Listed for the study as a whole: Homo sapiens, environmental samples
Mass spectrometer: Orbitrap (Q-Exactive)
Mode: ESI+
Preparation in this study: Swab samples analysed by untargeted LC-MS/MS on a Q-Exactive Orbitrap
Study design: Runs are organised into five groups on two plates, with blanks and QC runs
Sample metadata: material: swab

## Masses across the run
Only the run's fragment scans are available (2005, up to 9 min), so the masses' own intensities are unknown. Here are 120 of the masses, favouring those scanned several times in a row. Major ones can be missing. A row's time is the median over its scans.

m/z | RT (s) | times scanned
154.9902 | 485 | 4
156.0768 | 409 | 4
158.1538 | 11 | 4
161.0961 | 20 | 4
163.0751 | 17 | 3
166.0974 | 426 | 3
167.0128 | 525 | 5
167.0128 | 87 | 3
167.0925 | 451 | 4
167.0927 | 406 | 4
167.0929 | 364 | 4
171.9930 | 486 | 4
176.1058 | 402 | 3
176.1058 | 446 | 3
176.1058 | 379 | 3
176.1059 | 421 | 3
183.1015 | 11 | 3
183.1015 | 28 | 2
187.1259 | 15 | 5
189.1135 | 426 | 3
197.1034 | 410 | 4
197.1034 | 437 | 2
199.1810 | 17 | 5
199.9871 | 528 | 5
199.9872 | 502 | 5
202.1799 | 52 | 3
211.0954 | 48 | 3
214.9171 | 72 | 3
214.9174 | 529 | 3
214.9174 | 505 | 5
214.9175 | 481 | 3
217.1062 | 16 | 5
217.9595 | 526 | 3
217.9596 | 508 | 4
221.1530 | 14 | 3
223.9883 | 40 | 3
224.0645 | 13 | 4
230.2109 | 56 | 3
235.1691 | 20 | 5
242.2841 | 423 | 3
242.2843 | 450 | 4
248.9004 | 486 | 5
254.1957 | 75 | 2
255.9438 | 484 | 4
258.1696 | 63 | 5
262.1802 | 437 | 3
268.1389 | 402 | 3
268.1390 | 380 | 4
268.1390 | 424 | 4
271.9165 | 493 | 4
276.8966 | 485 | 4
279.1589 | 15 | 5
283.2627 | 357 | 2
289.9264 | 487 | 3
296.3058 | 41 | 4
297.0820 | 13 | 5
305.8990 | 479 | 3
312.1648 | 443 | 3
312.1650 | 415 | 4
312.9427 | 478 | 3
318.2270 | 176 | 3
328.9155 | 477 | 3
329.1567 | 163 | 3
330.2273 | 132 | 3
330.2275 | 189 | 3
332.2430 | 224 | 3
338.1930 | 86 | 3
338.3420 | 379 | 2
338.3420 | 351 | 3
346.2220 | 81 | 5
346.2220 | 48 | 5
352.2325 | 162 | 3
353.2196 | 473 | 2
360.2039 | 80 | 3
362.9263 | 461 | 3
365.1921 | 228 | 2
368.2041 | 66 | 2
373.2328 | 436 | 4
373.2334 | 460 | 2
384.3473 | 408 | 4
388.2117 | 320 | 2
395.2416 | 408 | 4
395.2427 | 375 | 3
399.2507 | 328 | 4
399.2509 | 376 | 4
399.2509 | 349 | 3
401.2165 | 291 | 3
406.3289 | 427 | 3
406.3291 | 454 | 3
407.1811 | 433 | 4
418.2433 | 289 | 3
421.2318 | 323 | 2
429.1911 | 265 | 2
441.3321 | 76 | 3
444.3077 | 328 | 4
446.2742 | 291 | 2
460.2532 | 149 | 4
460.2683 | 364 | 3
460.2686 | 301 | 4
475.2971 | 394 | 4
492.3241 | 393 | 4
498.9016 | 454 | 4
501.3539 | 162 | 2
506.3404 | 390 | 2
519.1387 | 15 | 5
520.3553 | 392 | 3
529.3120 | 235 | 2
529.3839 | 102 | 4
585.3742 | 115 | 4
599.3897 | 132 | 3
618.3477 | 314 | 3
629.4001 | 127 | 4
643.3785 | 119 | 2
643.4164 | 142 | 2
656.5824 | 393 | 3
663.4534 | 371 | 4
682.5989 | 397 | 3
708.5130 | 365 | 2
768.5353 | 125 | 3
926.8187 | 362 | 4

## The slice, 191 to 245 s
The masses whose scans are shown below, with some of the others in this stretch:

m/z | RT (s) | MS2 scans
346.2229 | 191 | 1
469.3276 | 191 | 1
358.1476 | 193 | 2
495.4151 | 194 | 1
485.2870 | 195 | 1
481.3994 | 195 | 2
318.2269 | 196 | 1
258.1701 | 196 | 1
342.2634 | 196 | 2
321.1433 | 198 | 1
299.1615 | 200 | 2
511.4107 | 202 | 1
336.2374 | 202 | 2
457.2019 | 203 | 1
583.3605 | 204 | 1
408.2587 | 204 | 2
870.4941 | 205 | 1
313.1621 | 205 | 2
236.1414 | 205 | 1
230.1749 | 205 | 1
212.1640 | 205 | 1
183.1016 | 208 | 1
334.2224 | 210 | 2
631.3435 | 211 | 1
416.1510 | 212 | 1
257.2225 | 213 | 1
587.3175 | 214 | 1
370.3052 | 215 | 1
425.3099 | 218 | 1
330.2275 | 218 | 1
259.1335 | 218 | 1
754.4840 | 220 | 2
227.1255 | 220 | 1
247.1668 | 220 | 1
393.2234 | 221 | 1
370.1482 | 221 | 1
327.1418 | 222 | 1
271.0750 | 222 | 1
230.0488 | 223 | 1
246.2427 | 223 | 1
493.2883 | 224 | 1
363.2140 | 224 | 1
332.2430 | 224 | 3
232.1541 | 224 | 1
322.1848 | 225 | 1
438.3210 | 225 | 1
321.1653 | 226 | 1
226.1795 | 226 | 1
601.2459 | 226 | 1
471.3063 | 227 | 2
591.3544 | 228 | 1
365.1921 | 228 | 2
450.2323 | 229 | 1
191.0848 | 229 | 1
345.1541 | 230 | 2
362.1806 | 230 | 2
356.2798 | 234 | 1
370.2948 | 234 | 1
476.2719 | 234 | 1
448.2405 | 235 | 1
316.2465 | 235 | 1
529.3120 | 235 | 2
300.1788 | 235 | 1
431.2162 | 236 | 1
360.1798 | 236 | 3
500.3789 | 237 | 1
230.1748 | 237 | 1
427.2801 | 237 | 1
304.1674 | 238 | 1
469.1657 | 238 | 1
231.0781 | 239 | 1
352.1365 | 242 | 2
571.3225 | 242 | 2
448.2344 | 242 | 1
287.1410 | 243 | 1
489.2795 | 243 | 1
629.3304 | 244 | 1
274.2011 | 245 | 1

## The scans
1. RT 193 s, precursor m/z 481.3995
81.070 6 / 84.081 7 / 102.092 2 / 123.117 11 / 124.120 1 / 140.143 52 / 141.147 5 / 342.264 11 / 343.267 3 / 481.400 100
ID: Level 3: C28H52N2O4 | [M+H]+ | Bis(2,2,6,6-tetramethyl-4-piperidyl)sebacate or isomer | CC1(C)CC(OC(=O)CCCCCCCCC(=O)OC2CC(C)(C)NC(C)(C)C2)CC(C)(C)N1. Class: Fatty Acyls.
Fragment ions: 481.400 C28H53N2O4+ (precursor) | 342.264 C19H36NO4+ loss of C9H17N | 140.143 C9H18N+ | 84.081 C5H10N+ | 81.070 C6H9+

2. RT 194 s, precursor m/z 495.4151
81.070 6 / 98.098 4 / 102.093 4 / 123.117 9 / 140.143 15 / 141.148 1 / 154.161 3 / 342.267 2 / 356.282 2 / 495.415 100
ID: Ion C29H55N2O4+, likely [M+H]+ of C29H54N2O4; structure open. Confidence 0.94. Class: Fatty Acyls.
Candidates for C29H54N2O4 [M+H]+, with the chance of each: CC1(C)CC(COC(=O)CCCCCCCCC(=O)OC2CC(C)(C)NC(C)(C)C2)CC(C)(C)N1 17% | CC1(C)CCC(OC(=O)CCCCCCCCC(=O)OC2CC(C)(C)NC(C)(C)C2)CC(C)(C)N1 17% | bis(2,2,6,6-tetramethylpiperidin-4-yl) 2-methyldecanedioate, CC(CCCCCCCC(=O)OC1CC(C)(C)NC(C)(C)C1)C(=O)OC1CC(C)(C)NC(C)(C)C1 8% | CC1C(OC(=O)CCCCCCCCC(=O)OC2CC(C)(C)NC(C)(C)C2)CC(C)(C)NC1(C)C 3% | other 55%
Fragment ions: 495.415 C29H55N2O4+ (precursor) | 356.282 C20H38NO4+ loss of C9H17N | 140.143 C9H18N+ | 81.070 C6H9+

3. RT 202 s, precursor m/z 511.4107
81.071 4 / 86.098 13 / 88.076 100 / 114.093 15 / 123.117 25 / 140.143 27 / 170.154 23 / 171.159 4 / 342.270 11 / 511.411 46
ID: Ion C29H55N2O5+, likely [M+H]+ of C29H54N2O5; structure open. Confidence 0.95. Class: Fatty Acyls.
Candidates for C29H54N2O5 [M+H]+, with the chance of each: CON1C(C)(C)CC(OC(=O)CCCCCCCCC(=O)OC2CC(C)(C)NC(C)(C)C2)CC1(C)C 48% | other 52%
Fragment ions: 511.411 C29H55N2O5+ (precursor) | 170.154 C10H20NO+ | 140.143 C9H18N+ | 88.076 C4H10NO+

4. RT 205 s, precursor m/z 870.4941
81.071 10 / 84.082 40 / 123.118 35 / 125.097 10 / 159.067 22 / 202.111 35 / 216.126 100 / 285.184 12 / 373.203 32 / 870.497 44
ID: Low-mass fragments fit 159.067 C8H7N4+, 125.097 C8H13O+.

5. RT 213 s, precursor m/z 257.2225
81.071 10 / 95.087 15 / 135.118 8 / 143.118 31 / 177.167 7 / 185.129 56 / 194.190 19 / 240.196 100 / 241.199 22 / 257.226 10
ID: Composition C14H29N2O2+; not identified further. Confidence 0.97.
Candidates, with the chance of each: 13-cyanotridecanoic acid, N#CCCCCCCCCCCCCC(=O)O as [M+NH4]+ 18% | tetradecanediamide, NC(=O)CCCCCCCCCCCCC(N)=O as [M+H]+ 7% | other 75%
Fragment ions: 240.196 C14H26NO2+ loss of NH3 | 194.190 C13H24N+ loss of CH5NO2 | 185.129 C9H17N2O2+ loss of C5H12 | 143.118 C7H15N2O+ loss of C7H14O | 135.118 C10H15+ | 81.071 C6H9+ loss of C8H20N2O2

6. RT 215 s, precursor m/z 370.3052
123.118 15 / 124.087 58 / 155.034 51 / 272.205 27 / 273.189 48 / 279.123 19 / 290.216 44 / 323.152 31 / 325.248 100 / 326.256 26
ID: Losses from the precursor: C2H7N to 325.248. Low-mass fragments fit 124.087 C6H10N3+.

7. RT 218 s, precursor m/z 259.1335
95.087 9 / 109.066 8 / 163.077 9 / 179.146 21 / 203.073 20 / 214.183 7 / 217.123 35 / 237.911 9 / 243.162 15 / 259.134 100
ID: No annotation.

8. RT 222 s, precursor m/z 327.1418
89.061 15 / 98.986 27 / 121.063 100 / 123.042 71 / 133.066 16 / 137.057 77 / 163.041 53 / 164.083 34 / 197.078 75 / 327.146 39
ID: Ion formula probably C14H24NaO7+. This ion alone may not settle the call. Confidence 0.68.
Fragment ions: 197.078 C8H14NaO4+ loss of C6H10O3 | 164.083 C10H12O2+• | 137.057 C6H10NaO2+ loss of C8H14O5 | 123.042 C5H8NaO2+ | 121.063 C6H10NaO+ | 89.061 C4H9O2+

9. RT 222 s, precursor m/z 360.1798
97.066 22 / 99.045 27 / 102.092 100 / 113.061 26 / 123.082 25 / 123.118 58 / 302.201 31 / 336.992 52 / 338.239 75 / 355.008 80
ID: Ion formula probably C20H26NO5+. This scan alone may not settle the call. Some main peaks are unassigned, so the spectrum may be mixed.

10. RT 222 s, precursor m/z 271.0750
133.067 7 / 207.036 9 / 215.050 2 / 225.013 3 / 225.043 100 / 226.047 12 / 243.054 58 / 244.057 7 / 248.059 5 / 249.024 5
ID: Reads as siloxane background ion. Confidence 0.95.

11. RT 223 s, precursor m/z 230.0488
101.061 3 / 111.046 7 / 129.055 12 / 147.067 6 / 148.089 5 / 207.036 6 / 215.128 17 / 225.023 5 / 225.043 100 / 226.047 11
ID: Reads as siloxane background ion. Confidence 0.95.

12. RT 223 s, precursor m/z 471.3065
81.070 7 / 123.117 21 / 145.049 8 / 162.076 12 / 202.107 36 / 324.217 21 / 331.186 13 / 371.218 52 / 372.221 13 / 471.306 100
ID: Ion formula probably C24H43N2O7+. Confidence 0.78.
Fragment ions: 471.306 C24H43N2O7+ (precursor) | 371.218 C18H31N2O6+ loss of C6H12O | 331.186 C15H27N2O6+ loss of C9H16O | 324.217 C18H30NO4+ loss of C6H13NO3 | 202.107 C9H16NO4+ | 162.076 C6H12NO4+ | 145.049 C6H9O4+ | 81.070 C6H9+

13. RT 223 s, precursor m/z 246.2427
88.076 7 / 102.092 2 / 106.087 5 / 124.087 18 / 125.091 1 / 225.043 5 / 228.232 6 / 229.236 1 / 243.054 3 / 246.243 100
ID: Composition C14H32NO2+; not identified further.

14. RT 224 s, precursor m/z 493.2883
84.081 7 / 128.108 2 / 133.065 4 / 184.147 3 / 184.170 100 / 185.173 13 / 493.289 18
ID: Ion formula probably C24H42N2NaO7+. This scan alone may not settle the call. Confidence 0.69.
Fragment ions: 493.289 C24H42N2NaO7+ (precursor) | 184.170 C11H22NO+ | 133.065 C9H9O+ | 84.081 C5H10N+

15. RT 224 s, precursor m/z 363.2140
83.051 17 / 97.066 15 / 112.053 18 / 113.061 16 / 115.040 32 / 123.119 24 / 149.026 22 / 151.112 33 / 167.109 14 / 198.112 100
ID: Ion formula probably C19H32NaO5+. This ion alone may not settle the call. Some main peaks are unassigned, so the spectrum may be mixed.

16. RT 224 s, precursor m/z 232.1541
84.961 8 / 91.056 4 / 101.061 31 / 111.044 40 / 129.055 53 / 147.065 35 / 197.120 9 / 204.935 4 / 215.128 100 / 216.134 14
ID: Composition C11H22NO4+; not identified further. This scan alone may not settle the call. Confidence 0.96.
Fragment ions: 215.128 C11H19O4+ loss of NH3 | 147.065 C6H11O4+ loss of C5H11N | 129.055 C6H9O3+ loss of C5H13NO | 111.044 C6H7O2+

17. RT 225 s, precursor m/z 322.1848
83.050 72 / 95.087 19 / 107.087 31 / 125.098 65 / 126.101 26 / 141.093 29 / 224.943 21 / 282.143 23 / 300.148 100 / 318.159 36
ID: Ion formula probably C14H28NO7+. This scan alone may not settle the call. Some main peaks are unassigned, so the spectrum may be mixed.

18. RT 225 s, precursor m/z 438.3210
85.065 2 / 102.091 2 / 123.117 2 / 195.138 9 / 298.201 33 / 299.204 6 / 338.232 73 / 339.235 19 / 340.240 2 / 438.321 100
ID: Ion formula probably C25H44NO5+. This ion alone may not settle the call. Confidence 0.57.
Fragment ions: 438.321 C25H44NO5+ (precursor) | 338.232 C19H32NO4+ loss of C6H12O | 298.201 C16H28NO4+ loss of C9H16O | 195.138 C12H19O2+

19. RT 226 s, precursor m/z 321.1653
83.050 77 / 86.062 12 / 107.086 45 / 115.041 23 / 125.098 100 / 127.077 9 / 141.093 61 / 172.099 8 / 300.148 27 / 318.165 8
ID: Ion formula probably C13H25N2O7+. This ion alone may not settle the call. Some main peaks are unassigned, so the spectrum may be mixed.

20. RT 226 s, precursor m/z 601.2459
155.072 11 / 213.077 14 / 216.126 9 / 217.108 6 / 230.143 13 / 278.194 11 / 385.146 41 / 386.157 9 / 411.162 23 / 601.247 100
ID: Ion C26H42NaO14+, likely [M+Na]+ of C26H42O14; structure open. This scan alone may not settle the call. Confidence 0.73.
Fragment ions: 601.247 C26H42NaO14+ (precursor) | 411.162 C18H28NaO9+ loss of C8H14O5 | 385.146 C16H26NaO9+ | 217.108 C10H17O5+ | 213.077 C10H13O5+

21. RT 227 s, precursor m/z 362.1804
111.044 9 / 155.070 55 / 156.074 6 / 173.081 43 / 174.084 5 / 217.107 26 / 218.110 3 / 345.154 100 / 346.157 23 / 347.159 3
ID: [M+NH4]+ of C16H24O8; best candidate, uncertain: 1,4,11,14-tetraoxacycloicosane-5,10,15,20-tetrone, O=C1CCCCC(=O)OCCOC(=O)CCCCC(=O)OCCO1. Confidence 0.54. Class: Carboxylic acids and derivatives.
Candidates for C16H24O8 [M+NH4]+, with the chance of each: 1,4,11,14-tetraoxacycloicosane-5,10,15,20-tetrone, O=C1CCCCC(=O)OCCOC(=O)CCCCC(=O)OCCO1 54% | 1,6,11,16-tetraoxacycloicosane-2,5,12,15-tetrone, O=C1CCC(=O)OCCCCOC(=O)CCC(=O)OCCCCO1 3% | other 43%
Fragment ions: 345.154 C16H25O8+ loss of NH3 | 217.107 C10H17O5+ loss of C6H11NO3 | 173.081 C8H13O4+ loss of C8H15NO4 | 155.070 C8H11O3+ | 111.044 C6H7O2+

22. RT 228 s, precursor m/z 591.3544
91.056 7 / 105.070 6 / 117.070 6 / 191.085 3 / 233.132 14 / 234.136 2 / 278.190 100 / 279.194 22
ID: Low-mass fragments fit 117.070 C9H9+, 105.070 C8H9+.

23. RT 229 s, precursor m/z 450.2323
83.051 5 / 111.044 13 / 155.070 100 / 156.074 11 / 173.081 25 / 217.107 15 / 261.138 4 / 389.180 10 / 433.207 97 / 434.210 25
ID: Likely 1,4,7,14,17,20-hexaoxacyclohexacosane-8,13,21,26-tetrone, O=C1CCCCC(=O)OCCOCCOC(=O)CCCCC(=O)OCCOCCO1 (C20H32O10, [M+NH4]+). Confidence 0.74. Class: Carboxylic acids and derivatives.
Candidates for C20H32O10 [M+NH4]+, with the chance of each: 1,4,7,14,17,20-hexaoxacyclohexacosane-8,13,21,26-tetrone, O=C1CCCCC(=O)OCCOCCOC(=O)CCCCC(=O)OCCOCCO1 74% | other 26%
Fragment ions: 433.207 C20H33O10+ loss of NH3 | 217.107 C10H17O5+ | 173.081 C8H13O4+ | 155.070 C8H11O3+ | 111.044 C6H7O2+

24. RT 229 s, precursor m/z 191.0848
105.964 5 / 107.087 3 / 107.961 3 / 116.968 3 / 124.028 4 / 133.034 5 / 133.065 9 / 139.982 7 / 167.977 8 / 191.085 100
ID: Ion formula probably C15H11+. May be an in-source fragment.

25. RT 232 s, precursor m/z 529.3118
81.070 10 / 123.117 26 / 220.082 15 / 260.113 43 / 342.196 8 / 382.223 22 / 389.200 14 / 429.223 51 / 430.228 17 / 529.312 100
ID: Low-mass fragments fit 81.070 C6H9+.

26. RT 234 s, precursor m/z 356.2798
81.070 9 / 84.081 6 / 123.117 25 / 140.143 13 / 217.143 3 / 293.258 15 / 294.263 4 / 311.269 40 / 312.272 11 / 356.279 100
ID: Ion C20H38NO4+, likely [M+H]+ of C20H37NO4; structure open.

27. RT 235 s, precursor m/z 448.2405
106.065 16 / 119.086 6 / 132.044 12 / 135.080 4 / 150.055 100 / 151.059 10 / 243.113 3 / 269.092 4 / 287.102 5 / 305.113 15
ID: Low-mass fragments fit 119.086 C9H11+, 106.065 C7H8N+.

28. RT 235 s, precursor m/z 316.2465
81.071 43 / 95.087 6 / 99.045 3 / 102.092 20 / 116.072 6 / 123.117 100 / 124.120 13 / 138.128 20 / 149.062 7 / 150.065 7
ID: Composition C17H34NO4+; not identified further. Confidence 0.96.
Fragment ions: 81.071 C6H9+

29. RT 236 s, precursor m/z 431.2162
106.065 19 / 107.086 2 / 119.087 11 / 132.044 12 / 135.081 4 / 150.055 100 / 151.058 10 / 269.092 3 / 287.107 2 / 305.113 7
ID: Ion C23H31N2O6+, likely [M+H]+ of C23H30N2O6; structure open. Confidence 0.82. Class: Benzene and substituted derivatives. This scan alone may not settle the call.
Candidates for C23H30N2O6 [M+H]+, with the chance of each: O=C(Nc1ccc(Cc2ccc(NC(=O)OCCCCO)cc2)cc1)OCCCCO 9% | CC(C)(CO)OC(=O)Nc1ccc(Cc2ccc(NC(=O)OC(C)(C)CO)cc2)cc1 (in silico) 3% | other 88%
Fragment ions: 305.113 C15H17N2O5+ loss of C8H14O | 150.055 C8H8NO2+ | 135.081 C9H11O+ | 132.044 C8H6NO+ | 106.065 C7H8N+

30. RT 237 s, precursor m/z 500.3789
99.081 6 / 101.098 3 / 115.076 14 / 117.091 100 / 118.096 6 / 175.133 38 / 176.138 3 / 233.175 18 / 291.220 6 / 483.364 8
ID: Likely PPG (8), CC(O)COC(C)COC(C)COC(C)COC(C)COC(C)COC(C)COC(C)CO (C24H50O9, [M+NH4]+). Confidence 0.76. Class: Organooxygen compounds.
Candidates for C24H50O9 [M+NH4]+, with the chance of each: PPG (8), CC(O)COC(C)COC(C)COC(C)COC(C)COC(C)COC(C)COC(C)CO 76% | OCCCOCCCOCCCOCCCOCCCOCCCOCCCOCCCO 5% | CC(O)COC(C)COC(C)COC(C)COCC(C)OCC(C)OCC(C)OCC(C)O 4% | other 15%
Fragment ions: 233.175 C12H25O4+ | 175.133 C9H19O3+ | 117.091 C6H13O2+ | 115.076 C6H11O2+ | 99.081 C6H11O+

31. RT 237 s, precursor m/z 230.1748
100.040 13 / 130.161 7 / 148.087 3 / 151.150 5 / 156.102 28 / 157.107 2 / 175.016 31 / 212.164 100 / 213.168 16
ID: Ion formula probably C12H24NO3+. This ion alone may not settle the call. Confidence 0.71.
Fragment ions: 212.164 C12H22NO2+ loss of H2O | 156.102 C8H14NO2+ loss of C4H10O | 100.040 C4H6NO2+ loss of C8H18O

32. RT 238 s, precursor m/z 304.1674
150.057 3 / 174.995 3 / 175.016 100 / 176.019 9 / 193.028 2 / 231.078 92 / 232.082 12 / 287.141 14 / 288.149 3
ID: Ion C14H27NO4P+, likely [M+NH4]+ of C14H23O4P; structure open. Confidence 0.97.
Candidates for C14H23O4P [M+NH4]+, with the chance of each: dibutyl phenyl phosphate, CCCCOP(=O)(OCCCC)Oc1ccccc1 10% | (2,4-ditert-butylphenyl) dihydrogen phosphate, CC(C)(C)c1ccc(OP(=O)(O)O)c(C(C)(C)C)c1 9% | (3,5-ditert-butylphenyl) dihydrogen phosphate, CC(C)(C)c1cc(OP(=O)(O)O)cc(C(C)(C)C)c1 5% | other 76%
Fragment ions: 287.141 C14H24O4P+ loss of NH3 | 231.078 C10H16O4P+ loss of C4H11N | 175.016 C6H8O4P+ loss of C8H19N

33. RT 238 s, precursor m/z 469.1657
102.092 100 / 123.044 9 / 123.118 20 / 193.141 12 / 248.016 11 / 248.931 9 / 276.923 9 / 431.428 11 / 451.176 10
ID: Low-mass fragments fit 102.092 C5H12NO+.

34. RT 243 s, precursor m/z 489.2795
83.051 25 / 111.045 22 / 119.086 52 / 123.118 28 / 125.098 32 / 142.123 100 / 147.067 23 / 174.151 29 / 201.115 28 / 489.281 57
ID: Low-mass fragments fit 147.067 C7H7N4+, 119.086 C9H11+, 111.045 C6H7O2+.

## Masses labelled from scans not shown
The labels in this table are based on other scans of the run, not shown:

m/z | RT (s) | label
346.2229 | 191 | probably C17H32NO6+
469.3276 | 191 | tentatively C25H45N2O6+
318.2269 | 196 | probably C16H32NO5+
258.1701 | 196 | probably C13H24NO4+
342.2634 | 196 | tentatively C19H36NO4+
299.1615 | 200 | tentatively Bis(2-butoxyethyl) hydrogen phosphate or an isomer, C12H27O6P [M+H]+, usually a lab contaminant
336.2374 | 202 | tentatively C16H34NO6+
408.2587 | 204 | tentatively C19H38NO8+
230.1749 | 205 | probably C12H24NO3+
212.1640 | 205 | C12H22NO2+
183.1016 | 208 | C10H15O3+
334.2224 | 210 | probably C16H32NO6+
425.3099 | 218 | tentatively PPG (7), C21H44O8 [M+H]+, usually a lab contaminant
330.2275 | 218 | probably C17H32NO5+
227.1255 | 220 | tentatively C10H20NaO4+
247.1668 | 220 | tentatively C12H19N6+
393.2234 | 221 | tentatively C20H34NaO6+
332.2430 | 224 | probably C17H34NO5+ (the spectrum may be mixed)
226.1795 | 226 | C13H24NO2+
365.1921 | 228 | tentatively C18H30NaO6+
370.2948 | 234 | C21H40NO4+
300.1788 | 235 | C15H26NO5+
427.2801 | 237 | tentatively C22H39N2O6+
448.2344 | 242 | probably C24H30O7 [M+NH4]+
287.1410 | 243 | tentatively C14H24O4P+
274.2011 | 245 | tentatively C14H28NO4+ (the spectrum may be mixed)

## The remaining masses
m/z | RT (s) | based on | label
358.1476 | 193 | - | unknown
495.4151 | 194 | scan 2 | probably C29H54N2O4 [M+H]+
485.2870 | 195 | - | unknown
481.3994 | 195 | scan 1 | tentatively Bis(2,2,6,6-tetramethyl-4-piperidyl)sebacate or an isomer, C28H52N2O4 [M+H]+, usually a lab contaminant
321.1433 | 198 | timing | probably [M+Na]+ of the molecule that gives 299.1615 (tentatively Bis(2-butoxyethyl) hydrogen phosphate or an isomer), usually a lab contaminant
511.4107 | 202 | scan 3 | probably C29H54N2O5 [M+H]+
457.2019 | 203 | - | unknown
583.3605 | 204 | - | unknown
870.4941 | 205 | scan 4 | unknown
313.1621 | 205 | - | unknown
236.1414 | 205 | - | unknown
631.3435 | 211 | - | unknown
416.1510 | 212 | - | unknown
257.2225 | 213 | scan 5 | C14H29N2O2+
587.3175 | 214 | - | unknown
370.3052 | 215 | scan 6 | unknown
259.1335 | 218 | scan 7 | unknown
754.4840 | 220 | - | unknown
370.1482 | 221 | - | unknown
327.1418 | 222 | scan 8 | tentatively C14H24NaO7+
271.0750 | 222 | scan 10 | probably a siloxane background ion
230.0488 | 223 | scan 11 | probably a siloxane background ion
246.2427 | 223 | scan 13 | probably C14H32NO2+
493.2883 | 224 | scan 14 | tentatively C24H42N2NaO7+
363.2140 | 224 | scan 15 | tentatively C19H32NaO5+ (the spectrum may be mixed)
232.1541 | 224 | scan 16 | probably C11H22NO4+
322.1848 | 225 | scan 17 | tentatively C14H28NO7+ (the spectrum may be mixed)
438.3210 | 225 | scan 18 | tentatively C25H44NO5+
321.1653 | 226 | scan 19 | tentatively C13H25N2O7+ (the spectrum may be mixed)
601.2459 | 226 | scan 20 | probably C26H42O14 [M+Na]+
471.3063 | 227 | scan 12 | tentatively C24H43N2O7+
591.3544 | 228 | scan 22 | unknown
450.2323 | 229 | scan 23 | likely 1,4,7,14,17,20-hexaoxacyclohexacosane-8,13,21,26-tetrone, C20H32O10 [M+NH4]+, usually a lab contaminant
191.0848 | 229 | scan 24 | tentatively C15H11+
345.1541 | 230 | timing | probably [M+H]+ of the molecule that gives 362.1806 (C16H24O8), usually a lab contaminant
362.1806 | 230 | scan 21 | tentatively 1,4,11,14-tetraoxacycloicosane-5,10,15,20-tetrone, C16H24O8 [M+NH4]+, usually a lab contaminant
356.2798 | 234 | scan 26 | probably C20H37NO4 [M+H]+
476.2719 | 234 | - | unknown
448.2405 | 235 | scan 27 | unknown
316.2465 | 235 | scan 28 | C17H34NO4+
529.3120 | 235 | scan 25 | unknown
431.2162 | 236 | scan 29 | probably C23H30N2O6 [M+H]+
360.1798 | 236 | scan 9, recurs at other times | tentatively C20H26NO5+ (the spectrum may be mixed) (perhaps background, or a peak's tail)
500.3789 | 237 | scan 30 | likely PPG (8), C24H50O9 [M+NH4]+, usually a lab contaminant
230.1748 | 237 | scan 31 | tentatively C12H24NO3+
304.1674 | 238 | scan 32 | probably C14H23O4P [M+NH4]+
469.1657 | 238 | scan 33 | unknown
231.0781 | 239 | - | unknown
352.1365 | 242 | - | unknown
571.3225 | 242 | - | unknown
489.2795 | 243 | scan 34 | unknown
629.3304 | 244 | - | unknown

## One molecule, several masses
- At 200 s, 2 masses probably come from one molecule, tentatively Bis(2-butoxyethyl) hydrogen phosphate or an isomer (C12H27O6P), usually a lab contaminant: 299.1615 [M+H]+ and 321.1433 [M+Na]+.
- At 230 s, 2 masses probably come from one molecule, tentatively 1,4,11,14-tetraoxacycloicosane-5,10,15,20-tetrone (C16H24O8), usually a lab contaminant: 362.1806 [M+NH4]+ and 345.1541 [M+H]+.